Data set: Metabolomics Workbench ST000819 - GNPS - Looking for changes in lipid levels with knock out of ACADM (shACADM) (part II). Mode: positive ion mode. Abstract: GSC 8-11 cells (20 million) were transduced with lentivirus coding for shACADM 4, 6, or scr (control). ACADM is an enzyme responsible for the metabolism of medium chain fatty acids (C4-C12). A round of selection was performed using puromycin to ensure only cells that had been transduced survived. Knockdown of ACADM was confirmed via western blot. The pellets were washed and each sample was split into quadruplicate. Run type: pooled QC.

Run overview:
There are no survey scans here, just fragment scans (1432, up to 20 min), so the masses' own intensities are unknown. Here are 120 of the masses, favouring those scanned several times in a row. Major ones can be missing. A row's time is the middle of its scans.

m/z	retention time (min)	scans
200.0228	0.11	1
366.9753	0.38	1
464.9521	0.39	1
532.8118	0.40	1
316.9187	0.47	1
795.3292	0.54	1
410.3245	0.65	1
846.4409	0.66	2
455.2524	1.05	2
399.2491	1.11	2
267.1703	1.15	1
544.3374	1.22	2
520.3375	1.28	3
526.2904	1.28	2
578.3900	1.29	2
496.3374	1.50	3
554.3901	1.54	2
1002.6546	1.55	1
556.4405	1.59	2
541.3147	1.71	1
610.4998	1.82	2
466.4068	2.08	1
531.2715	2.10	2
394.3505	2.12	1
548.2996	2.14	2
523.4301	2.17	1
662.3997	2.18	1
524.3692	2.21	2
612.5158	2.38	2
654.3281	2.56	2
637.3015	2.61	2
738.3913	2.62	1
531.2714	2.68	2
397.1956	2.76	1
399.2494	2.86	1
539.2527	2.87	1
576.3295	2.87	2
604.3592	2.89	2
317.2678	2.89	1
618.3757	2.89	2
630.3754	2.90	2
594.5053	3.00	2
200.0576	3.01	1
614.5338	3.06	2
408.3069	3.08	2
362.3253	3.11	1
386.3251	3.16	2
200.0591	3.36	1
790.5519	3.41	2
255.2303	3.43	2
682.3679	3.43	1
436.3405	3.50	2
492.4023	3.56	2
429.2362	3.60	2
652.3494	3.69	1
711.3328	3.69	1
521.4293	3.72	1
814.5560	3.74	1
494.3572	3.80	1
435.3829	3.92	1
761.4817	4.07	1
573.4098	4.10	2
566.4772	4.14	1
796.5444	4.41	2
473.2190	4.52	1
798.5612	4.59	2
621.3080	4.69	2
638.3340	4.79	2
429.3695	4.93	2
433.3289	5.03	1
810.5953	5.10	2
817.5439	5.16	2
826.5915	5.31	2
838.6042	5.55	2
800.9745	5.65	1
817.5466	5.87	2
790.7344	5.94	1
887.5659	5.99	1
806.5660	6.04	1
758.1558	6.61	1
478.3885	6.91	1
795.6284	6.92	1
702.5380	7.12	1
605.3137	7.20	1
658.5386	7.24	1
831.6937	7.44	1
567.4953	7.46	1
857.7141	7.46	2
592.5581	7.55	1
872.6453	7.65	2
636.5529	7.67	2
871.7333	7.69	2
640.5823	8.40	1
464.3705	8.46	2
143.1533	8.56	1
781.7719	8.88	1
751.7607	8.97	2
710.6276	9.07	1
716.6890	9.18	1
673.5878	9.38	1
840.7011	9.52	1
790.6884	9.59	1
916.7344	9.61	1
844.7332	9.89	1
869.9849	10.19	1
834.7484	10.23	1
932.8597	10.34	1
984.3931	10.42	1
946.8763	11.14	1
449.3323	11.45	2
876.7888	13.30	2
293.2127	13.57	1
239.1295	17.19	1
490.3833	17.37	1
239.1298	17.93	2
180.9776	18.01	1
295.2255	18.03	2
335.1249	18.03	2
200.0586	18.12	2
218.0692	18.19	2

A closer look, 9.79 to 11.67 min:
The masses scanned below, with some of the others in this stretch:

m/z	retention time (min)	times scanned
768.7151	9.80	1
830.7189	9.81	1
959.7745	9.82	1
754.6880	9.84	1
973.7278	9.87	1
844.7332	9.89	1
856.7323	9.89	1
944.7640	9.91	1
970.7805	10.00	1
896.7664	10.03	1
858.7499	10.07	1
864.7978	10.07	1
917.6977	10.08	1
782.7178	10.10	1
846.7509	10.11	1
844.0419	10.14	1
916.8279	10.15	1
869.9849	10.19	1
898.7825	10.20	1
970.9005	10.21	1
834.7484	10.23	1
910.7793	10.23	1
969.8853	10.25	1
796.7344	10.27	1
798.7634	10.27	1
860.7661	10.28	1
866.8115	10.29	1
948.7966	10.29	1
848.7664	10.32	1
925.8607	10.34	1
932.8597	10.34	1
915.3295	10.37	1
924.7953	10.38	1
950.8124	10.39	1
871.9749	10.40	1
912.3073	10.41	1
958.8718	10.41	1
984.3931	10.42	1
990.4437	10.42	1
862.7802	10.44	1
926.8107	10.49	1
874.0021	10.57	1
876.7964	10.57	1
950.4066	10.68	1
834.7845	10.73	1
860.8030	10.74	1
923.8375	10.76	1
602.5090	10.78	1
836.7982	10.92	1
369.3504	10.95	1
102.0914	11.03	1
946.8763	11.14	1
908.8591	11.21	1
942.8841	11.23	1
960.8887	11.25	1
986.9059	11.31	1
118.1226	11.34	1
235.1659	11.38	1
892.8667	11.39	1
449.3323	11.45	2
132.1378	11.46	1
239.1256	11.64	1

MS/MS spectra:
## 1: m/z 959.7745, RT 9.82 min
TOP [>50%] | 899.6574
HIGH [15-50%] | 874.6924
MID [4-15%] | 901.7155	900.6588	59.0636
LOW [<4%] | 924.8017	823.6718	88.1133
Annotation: Composition C61H103N2O6+; not identified further. This ion alone may not settle the call.

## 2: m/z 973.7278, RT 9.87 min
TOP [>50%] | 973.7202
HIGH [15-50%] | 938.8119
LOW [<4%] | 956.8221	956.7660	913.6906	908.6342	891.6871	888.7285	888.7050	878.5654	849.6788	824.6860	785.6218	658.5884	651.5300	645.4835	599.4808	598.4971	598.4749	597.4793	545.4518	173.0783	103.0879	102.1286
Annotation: Ion formula probably C63H98NaO6+. This ion alone may not settle the call.

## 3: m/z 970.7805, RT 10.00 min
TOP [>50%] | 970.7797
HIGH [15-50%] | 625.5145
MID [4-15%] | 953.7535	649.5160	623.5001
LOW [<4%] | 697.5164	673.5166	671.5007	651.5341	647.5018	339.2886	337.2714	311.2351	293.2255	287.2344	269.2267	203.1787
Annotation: [M+NH4]+ of TG 60:11, C63H100O6 (rule-based lipid annotation). Sum composition; the individual chains are not resolved.
Annotated peaks:
- 311.2351: C22H31O+
- 339.2886: C21H39O3+
- 623.5001: C41H67O4+
- 625.5145: C41H69O4+
- 647.5018: C43H67O4+
- 649.5160: C43H69O4+
- 651.5341: C43H71O4+
- 671.5007: C45H67O4+
- 697.5164: C47H69O4+
- 953.7535: C63H101O6+ (NH3 lost)
- 970.7797: precursor

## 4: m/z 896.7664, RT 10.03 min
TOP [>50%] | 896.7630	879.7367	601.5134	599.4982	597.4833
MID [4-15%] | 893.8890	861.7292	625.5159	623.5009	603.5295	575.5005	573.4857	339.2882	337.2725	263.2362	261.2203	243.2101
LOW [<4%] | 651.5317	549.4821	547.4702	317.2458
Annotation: [M+NH4]+ of TG 54:6, C57H98O6 (rule-based lipid annotation). Only the total of carbons and double bonds is known.
Annotated peaks:
- 243.2101: C18H27+
- 261.2203: C18H29O+
- 263.2362: C18H31O+
- 337.2725: C21H37O3+
- 339.2882: C21H39O3+
- 573.4857: C37H65O4+
- 575.5005: C37H67O4+
- 597.4833: C39H65O4+
- 623.5009: C41H67O4+
- 625.5159: C41H69O4+
- 861.7292: C57H97O5+ (H2O + NH3 lost)
- 879.7367: C57H99O6+ (NH3 lost)
- 896.7630: precursor

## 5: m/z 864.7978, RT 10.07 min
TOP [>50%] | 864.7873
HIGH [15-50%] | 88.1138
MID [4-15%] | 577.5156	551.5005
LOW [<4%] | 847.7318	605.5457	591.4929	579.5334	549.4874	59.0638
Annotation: Composition C54H106NO6+; not identified further.

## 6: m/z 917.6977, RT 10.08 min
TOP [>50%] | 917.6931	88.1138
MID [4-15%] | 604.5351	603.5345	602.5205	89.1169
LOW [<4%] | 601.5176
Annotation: Appears at about the same time as scan 4, and the two masses fit one molecule, C57H98O6, as [M+NH4]+ there and [M+K]+ here. The ion is then C57H98KO6+.

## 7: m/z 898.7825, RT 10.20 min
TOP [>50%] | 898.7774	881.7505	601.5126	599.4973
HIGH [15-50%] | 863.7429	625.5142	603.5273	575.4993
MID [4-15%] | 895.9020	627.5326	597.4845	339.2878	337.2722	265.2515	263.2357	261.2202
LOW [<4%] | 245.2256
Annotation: Composition C57H104NO6+; not identified further.

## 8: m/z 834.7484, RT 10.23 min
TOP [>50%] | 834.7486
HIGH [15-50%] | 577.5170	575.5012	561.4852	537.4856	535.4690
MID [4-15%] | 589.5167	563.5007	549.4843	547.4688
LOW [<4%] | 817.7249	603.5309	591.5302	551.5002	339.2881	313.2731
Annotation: triacylglycerol; TG 49:2; C52H96O6; [M+NH4]+.
Annotated peaks:
- 313.2731: C19H37O3+
- 339.2881: C21H39O3+
- 535.4690: C34H63O4+
- 537.4856: C34H65O4+
- 547.4688: C35H63O4+
- 549.4843: C35H65O4+
- 551.5002: C35H67O4+
- 561.4852: C36H65O4+
- 563.5007: C36H67O4+
- 575.5012: C37H67O4+
- 577.5170: C37H69O4+
- 589.5167: C38H69O4+
- 817.7249: C52H97O6+ (NH3 lost)
- 834.7486: precursor

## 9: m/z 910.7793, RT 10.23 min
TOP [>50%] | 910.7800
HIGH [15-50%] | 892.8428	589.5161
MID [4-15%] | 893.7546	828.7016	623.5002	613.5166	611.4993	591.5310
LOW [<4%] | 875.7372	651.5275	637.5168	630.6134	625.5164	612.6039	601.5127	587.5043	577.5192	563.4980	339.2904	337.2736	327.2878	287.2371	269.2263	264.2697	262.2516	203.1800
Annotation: Lipid: TG 55:6 (C58H100O6, [M+NH4]+). Sum composition; the individual chains are not resolved.
Annotated peaks:
- 203.1800: C15H23+
- 262.2516: C18H32N+
- 264.2697: C18H34N+
- 269.2263: C20H29+
- 287.2371: C20H31O+
- 327.2878: C20H39O3+
- 337.2736: C21H37O3+
- 577.5192: C37H69O4+
- 589.5161: C38H69O4+
- 591.5310: C38H71O4+
- 611.4993: C40H67O4+
- 613.5166: C40H69O4+
- 623.5002: C41H67O4+
- 625.5164: C41H69O4+
- 630.6134: C42H80NO2+
- 637.5168: C42H69O4+
- 828.7016: C52H94NO6+ (C6H10 lost)
- 893.7546: C58H101O6+ (NH3 lost)
- 910.7800: precursor

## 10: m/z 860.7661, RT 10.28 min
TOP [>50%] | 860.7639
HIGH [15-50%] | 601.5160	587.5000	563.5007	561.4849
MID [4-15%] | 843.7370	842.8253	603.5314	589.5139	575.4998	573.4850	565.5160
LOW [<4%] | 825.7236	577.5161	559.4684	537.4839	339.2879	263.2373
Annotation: Level 3: TG 51:3 | C54H98O6 | [M+NH4]+. Sum composition; the individual chains are not resolved.
Annotated peaks:
- 339.2879: C21H39O3+
- 537.4839: C34H65O4+
- 559.4684: C36H63O4+
- 561.4849: C36H65O4+
- 563.5007: C36H67O4+
- 565.5160: C36H69O4+
- 573.4850: C37H65O4+
- 575.4998: C37H67O4+
- 577.5161: C37H69O4+
- 587.5000: C38H67O4+
- 601.5160: C39H69O4+
- 603.5314: C39H71O4+
- 843.7370: C54H99O6+ (NH3 lost)
- 860.7639: precursor

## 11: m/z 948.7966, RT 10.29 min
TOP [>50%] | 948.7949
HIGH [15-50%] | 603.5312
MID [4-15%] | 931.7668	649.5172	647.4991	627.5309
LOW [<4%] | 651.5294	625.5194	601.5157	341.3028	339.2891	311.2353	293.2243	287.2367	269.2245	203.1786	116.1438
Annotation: Composition C61H106NO6+; not identified further. Likely class: Glycerolipids.
Annotated peaks:
- 311.2353: C22H31O+
- 339.2891: C21H39O3+
- 341.3028: C21H41O3+
- 601.5157: C39H69O4+
- 603.5312: C39H71O4+
- 625.5194: C41H69O4+
- 627.5309: C41H71O4+
- 647.4991: C43H67O4+
- 649.5172: C43H69O4+
- 651.5294: C43H71O4+
- 948.7949: precursor

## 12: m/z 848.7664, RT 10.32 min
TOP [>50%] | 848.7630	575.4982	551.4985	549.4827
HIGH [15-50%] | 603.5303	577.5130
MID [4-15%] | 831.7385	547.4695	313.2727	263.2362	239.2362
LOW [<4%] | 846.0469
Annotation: Lipid: TG 50:2 (C53H98O6, [M+NH4]+).
Annotated peaks:
- 239.2362: C16H31O+
- 263.2362: C18H31O+
- 313.2727: C19H37O3+
- 547.4695: C35H63O4+
- 603.5303: C39H71O4+
- 831.7385: C53H99O6+ (NH3 lost)
- 848.7630: precursor

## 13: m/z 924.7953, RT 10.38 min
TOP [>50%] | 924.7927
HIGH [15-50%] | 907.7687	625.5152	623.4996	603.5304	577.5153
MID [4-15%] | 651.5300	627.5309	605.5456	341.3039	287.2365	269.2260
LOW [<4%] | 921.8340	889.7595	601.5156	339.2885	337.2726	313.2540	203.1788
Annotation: Level 3: TG 56:6 | C59H102O6 | [M+NH4]+. Sum composition; the individual chains are not resolved.
Annotated peaks:
- 203.1788: C15H23+
- 269.2260: C20H29+
- 287.2365: C20H31O+
- 313.2540: C22H33O+
- 337.2726: C21H37O3+
- 339.2885: C21H39O3+
- 341.3039: C21H41O3+
- 577.5153: C37H69O4+
- 601.5156: C39H69O4+
- 603.5304: C39H71O4+
- 605.5456: C39H73O4+
- 623.4996: C41H67O4+
- 625.5152: C41H69O4+
- 627.5309: C41H71O4+
- 651.5300: C43H71O4+
- 889.7595: C59H101O5+ (H2O + NH3 lost)
- 907.7687: C59H103O6+ (NH3 lost)
- 924.7927: precursor

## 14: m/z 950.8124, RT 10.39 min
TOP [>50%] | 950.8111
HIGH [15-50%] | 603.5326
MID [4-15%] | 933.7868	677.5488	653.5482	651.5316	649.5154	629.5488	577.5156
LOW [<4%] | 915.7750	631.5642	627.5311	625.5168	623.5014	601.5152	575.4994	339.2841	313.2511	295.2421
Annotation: triacylglycerol; TG 58:7; C61H104O6; [M+NH4]+. Only the total of carbons and double bonds is known.
Annotated peaks:
- 313.2511: C22H33O+
- 575.4994: C37H67O4+
- 577.5156: C37H69O4+
- 601.5152: C39H69O4+
- 603.5326: C39H71O4+
- 623.5014: C41H67O4+
- 625.5168: C41H69O4+
- 627.5311: C41H71O4+
- 629.5488: C41H73O4+
- 631.5642: C41H75O4+
- 649.5154: C43H69O4+
- 651.5316: C43H71O4+
- 653.5482: C43H73O4+
- 677.5488: C45H73O4+
- 915.7750: C61H103O5+ (H2O + NH3 lost)
- 933.7868: C61H105O6+ (NH3 lost)
- 950.8111: precursor

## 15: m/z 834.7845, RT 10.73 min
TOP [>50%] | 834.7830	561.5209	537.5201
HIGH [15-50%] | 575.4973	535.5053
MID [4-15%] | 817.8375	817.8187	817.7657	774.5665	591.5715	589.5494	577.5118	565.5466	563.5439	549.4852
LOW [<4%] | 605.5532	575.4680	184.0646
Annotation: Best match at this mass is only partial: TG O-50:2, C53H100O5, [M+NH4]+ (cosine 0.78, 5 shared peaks). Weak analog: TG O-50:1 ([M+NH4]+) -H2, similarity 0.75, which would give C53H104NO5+.

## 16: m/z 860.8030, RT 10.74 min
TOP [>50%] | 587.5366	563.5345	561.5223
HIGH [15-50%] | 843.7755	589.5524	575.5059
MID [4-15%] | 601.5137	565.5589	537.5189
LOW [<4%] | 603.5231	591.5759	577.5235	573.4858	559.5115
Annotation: Composition C55H106NO5+; not identified further. Likely class: Glycerolipids.
Annotated peaks:
- 561.5223: C37H69O3+
- 565.5589: C37H73O3+
- 575.5059: C37H67O4+
- 587.5366: C39H71O3+
- 589.5524: C39H73O3+
- 843.7755: C55H103O5+ (NH3 lost)

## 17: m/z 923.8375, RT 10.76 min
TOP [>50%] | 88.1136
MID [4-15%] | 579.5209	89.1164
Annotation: Ion formula probably C61H111O5+.

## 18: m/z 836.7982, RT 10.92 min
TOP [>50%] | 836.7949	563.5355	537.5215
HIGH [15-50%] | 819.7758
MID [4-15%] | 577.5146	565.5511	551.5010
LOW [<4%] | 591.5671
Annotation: Neutral losses: NH3 to 819.7758. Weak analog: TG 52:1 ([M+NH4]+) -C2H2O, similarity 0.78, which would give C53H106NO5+.

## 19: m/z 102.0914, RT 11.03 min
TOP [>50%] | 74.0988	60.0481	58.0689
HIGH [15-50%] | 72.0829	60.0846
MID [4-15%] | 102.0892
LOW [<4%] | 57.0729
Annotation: Ion formula probably C5H12NO+.

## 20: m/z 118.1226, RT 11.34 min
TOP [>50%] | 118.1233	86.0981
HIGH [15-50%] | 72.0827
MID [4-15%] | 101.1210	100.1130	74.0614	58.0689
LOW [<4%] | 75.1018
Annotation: Neutral losses: CH4O to 86.0981. Low-mass fragments fit 100.1130 C6H14N+.

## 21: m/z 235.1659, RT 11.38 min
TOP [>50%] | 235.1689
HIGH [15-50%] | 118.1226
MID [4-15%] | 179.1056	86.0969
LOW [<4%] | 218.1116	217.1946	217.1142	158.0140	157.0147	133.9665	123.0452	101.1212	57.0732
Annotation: Neutral losses: C4H8 to 179.1056. Low-mass fragments fit 118.1226 C6H16NO+, 86.0969 C5H12N+. Commonly read as 86.0969 (leucine or isoleucine immonium), though other structures fit.

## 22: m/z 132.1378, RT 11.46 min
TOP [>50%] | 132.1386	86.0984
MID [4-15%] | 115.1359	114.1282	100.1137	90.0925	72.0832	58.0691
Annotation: Composition C7H18NO+; not identified further. This scan alone may not settle the call. Some main peaks are unassigned, so the spectrum may be mixed.

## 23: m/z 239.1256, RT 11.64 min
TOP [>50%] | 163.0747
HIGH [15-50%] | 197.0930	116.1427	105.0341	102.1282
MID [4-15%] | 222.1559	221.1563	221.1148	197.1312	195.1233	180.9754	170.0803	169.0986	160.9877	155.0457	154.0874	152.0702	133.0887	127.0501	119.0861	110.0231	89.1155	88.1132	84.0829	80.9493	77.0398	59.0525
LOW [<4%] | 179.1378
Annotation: Ion C13H19O4+, likely [M+H]+ of C13H18O4; structure open.
Annotated peaks:
- 105.0341: C7H5O+
- 119.0861: C9H11+
- 163.0747: C10H11O2+ (C3H8O2 lost)
Ranked candidates for C13H18O4 [M+H]+:
- 1-(2-hydroxypropoxy)propan-2-yl benzoate, CC(O)COCC(C)OC(=O)c1ccccc1, p=34%
- 1-(1-hydroxypropan-2-yloxy)propan-2-yl benzoate, CC(CO)OCC(C)OC(=O)c1ccccc1, p=14%
- 2-(2-hydroxypropoxy)propyl benzoate, CC(O)COC(C)COC(=O)c1ccccc1, p=4%
- none of these, p=48%

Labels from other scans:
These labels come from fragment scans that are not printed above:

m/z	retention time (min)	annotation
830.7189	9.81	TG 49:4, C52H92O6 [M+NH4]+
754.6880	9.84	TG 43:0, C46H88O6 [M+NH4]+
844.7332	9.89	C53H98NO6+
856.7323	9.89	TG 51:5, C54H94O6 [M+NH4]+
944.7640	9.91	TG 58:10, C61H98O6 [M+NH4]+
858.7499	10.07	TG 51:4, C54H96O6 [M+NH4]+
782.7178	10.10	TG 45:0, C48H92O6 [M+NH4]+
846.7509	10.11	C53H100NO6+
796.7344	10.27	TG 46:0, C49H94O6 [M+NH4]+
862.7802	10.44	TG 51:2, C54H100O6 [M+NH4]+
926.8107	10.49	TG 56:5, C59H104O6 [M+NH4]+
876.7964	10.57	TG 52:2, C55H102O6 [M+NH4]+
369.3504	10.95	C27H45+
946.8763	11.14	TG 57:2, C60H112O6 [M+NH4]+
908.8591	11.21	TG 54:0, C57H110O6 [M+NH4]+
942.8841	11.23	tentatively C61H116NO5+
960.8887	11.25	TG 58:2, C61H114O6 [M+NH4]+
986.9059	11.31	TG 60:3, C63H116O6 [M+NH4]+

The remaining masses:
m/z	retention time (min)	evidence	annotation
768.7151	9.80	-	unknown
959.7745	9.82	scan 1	probably C61H103N2O6+
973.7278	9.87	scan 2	tentatively C63H98NaO6+
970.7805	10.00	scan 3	TG 60:11, C63H100O6 [M+NH4]+
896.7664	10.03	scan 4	TG 54:6, C57H98O6 [M+NH4]+
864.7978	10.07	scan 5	probably C54H106NO6+
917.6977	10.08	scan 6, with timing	probably [M+K]+ of the molecule that gives 896.7664 (TG 54:6)
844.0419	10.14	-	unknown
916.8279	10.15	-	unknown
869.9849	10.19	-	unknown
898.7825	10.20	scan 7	probably C57H104NO6+
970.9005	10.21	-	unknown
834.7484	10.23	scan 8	TG 49:2, C52H96O6 [M+NH4]+
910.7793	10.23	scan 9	TG 55:6, C58H100O6 [M+NH4]+
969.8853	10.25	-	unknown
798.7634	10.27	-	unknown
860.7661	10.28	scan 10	TG 51:3, C54H98O6 [M+NH4]+
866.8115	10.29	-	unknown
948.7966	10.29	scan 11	C61H106NO6+
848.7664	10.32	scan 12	TG 50:2, C53H98O6 [M+NH4]+
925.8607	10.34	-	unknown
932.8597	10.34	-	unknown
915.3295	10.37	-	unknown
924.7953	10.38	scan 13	TG 56:6, C59H102O6 [M+NH4]+
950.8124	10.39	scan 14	TG 58:7, C61H104O6 [M+NH4]+
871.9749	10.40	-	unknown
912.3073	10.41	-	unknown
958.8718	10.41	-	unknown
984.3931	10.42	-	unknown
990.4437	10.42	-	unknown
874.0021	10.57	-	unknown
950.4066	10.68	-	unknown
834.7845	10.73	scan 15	unknown
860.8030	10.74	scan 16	C55H106NO5+
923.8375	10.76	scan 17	tentatively C61H111O5+
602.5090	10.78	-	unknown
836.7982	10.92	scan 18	unknown
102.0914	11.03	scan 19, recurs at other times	tentatively C5H12NO+ (perhaps background, or a peak's tail)
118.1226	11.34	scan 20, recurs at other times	unknown (perhaps background, or a peak's tail)
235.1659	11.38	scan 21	unknown
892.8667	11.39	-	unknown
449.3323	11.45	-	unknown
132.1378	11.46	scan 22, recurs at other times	probably C7H18NO+ (the spectrum may be mixed) (perhaps background, or a peak's tail)
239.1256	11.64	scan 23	probably C13H18O4 [M+H]+

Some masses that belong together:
- At 10.03 min, 2 masses probably come from one molecule, TG 54:6 (C57H98O6): 896.7664 [M+NH4]+ and 917.6977 [M+K]+.